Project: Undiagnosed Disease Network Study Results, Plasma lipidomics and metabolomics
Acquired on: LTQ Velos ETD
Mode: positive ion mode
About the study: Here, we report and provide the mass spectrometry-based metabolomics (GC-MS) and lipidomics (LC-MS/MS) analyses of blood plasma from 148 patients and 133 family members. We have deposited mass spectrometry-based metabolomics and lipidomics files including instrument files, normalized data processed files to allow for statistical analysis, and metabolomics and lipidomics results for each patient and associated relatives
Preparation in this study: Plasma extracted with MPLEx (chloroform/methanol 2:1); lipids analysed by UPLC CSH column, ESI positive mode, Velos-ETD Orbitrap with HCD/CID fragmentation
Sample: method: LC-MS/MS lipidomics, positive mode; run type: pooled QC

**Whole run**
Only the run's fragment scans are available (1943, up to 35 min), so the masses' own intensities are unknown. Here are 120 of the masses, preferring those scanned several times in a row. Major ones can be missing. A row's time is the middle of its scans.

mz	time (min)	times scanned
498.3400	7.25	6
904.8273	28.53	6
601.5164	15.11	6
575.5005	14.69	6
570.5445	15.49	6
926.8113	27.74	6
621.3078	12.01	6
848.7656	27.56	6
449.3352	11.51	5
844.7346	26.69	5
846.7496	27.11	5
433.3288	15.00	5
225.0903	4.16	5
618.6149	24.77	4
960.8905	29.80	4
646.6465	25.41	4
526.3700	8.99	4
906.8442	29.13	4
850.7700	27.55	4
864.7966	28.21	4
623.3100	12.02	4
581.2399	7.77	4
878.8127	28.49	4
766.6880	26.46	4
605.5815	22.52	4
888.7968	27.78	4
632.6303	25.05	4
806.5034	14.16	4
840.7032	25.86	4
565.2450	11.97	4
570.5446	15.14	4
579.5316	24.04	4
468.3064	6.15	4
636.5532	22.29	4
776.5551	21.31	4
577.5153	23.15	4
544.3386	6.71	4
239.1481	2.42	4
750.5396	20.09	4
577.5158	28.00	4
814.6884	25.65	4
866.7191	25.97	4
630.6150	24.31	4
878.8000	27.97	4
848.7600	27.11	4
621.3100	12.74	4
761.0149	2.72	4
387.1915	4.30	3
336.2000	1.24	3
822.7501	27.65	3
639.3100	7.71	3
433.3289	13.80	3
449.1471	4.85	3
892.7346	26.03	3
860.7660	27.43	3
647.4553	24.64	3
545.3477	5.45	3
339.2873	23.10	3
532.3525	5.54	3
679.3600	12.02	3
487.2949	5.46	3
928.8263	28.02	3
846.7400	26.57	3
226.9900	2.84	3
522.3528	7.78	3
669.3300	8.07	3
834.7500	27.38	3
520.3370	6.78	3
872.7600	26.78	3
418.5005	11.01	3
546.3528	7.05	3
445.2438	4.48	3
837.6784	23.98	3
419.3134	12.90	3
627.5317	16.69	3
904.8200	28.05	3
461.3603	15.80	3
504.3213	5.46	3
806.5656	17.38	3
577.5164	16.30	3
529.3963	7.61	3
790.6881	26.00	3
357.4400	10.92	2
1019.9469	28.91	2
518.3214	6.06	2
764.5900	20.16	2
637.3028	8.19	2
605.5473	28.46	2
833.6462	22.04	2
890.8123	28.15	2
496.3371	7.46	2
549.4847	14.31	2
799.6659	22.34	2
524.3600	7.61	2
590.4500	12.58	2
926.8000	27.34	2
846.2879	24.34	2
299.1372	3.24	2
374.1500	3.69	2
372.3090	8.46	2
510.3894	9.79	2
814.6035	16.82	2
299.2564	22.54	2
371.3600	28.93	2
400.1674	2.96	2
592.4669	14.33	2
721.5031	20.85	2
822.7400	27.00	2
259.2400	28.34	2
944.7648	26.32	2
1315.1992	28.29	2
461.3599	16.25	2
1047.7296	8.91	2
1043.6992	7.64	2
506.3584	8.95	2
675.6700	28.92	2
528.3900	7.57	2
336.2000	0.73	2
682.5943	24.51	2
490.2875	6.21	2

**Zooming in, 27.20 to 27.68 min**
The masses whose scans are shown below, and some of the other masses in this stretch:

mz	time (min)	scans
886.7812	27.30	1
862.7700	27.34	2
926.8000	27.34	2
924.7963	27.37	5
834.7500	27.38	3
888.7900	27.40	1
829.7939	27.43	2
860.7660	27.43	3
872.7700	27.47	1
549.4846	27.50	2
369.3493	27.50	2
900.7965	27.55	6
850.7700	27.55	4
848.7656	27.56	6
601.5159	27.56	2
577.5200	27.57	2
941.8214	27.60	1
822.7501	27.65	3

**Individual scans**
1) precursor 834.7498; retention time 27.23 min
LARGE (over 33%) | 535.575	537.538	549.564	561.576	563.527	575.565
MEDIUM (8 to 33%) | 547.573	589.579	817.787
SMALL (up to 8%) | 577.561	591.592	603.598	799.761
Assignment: The ion is C52H100NO6+. This scan alone may not settle the call.

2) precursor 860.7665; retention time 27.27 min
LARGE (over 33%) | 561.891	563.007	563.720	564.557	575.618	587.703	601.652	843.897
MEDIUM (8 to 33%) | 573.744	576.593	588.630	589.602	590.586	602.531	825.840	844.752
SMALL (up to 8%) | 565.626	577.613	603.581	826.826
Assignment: Ion formula probably C54H102NO6+.

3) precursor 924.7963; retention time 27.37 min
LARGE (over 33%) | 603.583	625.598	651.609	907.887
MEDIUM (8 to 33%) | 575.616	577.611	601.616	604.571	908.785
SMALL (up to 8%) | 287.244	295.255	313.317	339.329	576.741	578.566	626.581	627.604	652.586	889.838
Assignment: Ion formula probably C59H106NO6+.

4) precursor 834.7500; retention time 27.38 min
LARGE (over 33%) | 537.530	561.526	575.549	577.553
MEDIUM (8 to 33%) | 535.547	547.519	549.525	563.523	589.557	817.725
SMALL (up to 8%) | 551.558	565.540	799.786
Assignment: The ion is C52H100NO6+. This scan alone may not settle the call.

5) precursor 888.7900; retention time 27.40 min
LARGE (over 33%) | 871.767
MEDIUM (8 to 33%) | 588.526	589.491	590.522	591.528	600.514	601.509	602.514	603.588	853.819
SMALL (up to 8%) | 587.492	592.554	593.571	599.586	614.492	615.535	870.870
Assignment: Ion formula probably C56H104NO6+. The selected precursor is its M+2 isotope peak.

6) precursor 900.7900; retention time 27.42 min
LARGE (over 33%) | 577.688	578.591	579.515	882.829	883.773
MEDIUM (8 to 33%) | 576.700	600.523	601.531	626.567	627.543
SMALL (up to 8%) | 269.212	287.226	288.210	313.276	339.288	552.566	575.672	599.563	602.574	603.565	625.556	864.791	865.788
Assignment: Ion formula probably C57H104NO6+. The selected precursor is its M+2 isotope peak.

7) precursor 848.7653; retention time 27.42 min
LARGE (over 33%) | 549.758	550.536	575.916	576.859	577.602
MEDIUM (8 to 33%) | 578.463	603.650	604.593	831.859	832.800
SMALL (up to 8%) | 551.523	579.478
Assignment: Ion formula probably C53H102NO6+. Much of the strong signal is not assigned to this ion.

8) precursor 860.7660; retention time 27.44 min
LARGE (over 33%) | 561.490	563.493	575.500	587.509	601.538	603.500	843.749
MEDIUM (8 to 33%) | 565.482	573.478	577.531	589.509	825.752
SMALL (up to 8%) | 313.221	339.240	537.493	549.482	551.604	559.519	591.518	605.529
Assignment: The ion is C54H102NO6+. This scan alone may not settle the call.

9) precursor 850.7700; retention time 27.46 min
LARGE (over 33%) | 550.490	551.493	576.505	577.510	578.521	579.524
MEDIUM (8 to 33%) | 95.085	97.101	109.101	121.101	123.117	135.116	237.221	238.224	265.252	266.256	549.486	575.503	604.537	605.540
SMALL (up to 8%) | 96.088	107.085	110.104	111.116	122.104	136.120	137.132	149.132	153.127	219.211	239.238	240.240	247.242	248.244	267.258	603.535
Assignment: Ion formula probably C53H102NO6+. The selected precursor is its M+2 isotope peak.

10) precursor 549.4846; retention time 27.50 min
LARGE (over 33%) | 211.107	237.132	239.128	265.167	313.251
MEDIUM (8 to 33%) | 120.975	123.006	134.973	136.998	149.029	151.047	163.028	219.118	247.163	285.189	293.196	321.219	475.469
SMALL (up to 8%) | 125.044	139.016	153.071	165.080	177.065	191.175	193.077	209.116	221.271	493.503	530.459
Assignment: The ion is C35H65O4+. This scan alone may not settle the call.

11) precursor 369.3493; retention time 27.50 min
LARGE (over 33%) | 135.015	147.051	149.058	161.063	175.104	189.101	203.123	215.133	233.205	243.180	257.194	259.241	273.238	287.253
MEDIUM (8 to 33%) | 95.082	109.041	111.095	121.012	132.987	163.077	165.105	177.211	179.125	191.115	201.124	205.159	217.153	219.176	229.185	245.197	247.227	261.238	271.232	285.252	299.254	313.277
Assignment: Ion formula probably C27H45+. This scan alone may not settle the call. Much of the strong signal is not assigned to this ion.

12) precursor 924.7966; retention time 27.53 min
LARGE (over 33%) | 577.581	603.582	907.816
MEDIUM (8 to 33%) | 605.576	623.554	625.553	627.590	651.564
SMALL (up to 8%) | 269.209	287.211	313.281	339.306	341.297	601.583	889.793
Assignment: Ion formula probably C59H106NO6+.

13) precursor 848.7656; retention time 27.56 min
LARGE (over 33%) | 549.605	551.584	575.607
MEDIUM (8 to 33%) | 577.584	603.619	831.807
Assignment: The ion is C53H102NO6+. This scan alone may not settle the call.

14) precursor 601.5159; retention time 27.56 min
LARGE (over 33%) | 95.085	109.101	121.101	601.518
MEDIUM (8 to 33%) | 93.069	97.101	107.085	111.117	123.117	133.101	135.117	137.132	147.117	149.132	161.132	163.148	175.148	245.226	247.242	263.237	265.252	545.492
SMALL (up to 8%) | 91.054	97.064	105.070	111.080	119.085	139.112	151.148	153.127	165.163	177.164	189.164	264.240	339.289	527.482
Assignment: Ion formula probably C39H69O4+.
Annotated peaks:
91.054: C7H7+
93.069: C7H9+
95.085: C7H11+
97.064: C6H9O+
97.101: C7H13+
105.070: C8H9+
107.085: C8H11+
109.101: C8H13+
111.080: C7H11O+
111.117: C8H15+
119.085: C9H11+
121.101: C9H13+
123.117: C9H15+
133.101: C10H13+
135.117: C10H15+
137.132: C10H17+
139.112: C9H15O+
147.117: C11H15+
149.132: C11H17+
151.148: C11H19+
153.127: C10H17O+
161.132: C12H17+
163.148: C12H19+
165.163: C12H21+
175.148: C13H19+
177.164: C13H21+
189.164: C14H21+
245.226: C18H29+
247.242: C18H31+
263.237: C18H31O+
265.252: C18H33O+
339.289: C21H39O3+
527.482: C36H63O2+ loss of C3H6O2
545.492: C36H65O3+ loss of C3H4O
601.518: precursor

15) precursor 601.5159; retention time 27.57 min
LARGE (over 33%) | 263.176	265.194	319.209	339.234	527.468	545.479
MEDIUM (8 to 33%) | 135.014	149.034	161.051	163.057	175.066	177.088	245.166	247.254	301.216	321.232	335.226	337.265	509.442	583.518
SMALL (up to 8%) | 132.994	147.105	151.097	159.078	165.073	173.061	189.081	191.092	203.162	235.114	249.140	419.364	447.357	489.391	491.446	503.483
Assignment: Ion formula probably C39H69O4+. This scan alone may not settle the call.

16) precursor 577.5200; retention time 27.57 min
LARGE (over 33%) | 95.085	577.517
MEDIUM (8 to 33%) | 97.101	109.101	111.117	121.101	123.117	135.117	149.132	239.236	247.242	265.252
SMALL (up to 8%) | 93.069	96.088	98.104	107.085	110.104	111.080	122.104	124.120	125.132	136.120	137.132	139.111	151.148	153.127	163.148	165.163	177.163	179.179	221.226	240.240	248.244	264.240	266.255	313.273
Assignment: Fragments with one fitting formula: 165.163 C12H21+, 163.148 C12H19+, 153.127 C10H17O+, 151.148 C11H19+, 149.132 C11H17+, 137.132 C10H17+, 135.117 C10H15+, 125.132 C9H17+, 123.117 C9H15+, 121.101 C9H13+, 111.117 C8H15+, 109.101 C8H13+, 107.085 C8H11+, 97.101 C7H13+, 95.085 C7H11+, 93.069 C7H9+. No confident formula. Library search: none.

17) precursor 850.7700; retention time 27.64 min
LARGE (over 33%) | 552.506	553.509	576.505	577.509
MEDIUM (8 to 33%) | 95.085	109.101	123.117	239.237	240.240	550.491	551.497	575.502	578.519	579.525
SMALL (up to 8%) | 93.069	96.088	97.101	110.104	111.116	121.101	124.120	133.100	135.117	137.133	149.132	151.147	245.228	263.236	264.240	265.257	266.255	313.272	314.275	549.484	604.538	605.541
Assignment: Ion formula probably C53H102NO6+. The selected precursor is its M+2 isotope peak.

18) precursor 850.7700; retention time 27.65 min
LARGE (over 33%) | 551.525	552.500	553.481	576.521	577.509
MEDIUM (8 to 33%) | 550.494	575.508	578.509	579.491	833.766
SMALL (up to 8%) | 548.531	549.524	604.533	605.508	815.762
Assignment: Ion formula probably C53H102NO6+. The selected precursor is its M+2 isotope peak.

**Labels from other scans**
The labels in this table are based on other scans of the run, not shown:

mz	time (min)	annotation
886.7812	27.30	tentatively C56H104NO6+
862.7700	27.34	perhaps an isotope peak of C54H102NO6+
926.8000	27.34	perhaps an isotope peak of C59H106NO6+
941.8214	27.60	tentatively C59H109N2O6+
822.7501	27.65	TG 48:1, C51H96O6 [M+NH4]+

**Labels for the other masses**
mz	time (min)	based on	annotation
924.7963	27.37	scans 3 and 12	tentatively C59H106NO6+
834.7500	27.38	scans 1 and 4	probably C52H100NO6+
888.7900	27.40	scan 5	perhaps an isotope peak of C56H104NO6+
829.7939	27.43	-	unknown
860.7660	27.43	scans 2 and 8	tentatively C54H102NO6+
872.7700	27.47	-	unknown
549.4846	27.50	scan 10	probably C35H65O4+
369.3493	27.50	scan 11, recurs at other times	tentatively C27H45+ (the spectrum may be mixed) (perhaps background, or a peak's tail)
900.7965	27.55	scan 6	perhaps an isotope peak of C57H104NO6+
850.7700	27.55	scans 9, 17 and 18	perhaps an isotope peak of C53H102NO6+
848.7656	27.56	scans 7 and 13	tentatively C53H102NO6+ (the spectrum may be mixed)
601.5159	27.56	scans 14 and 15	tentatively C39H69O4+
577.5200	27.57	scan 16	unknown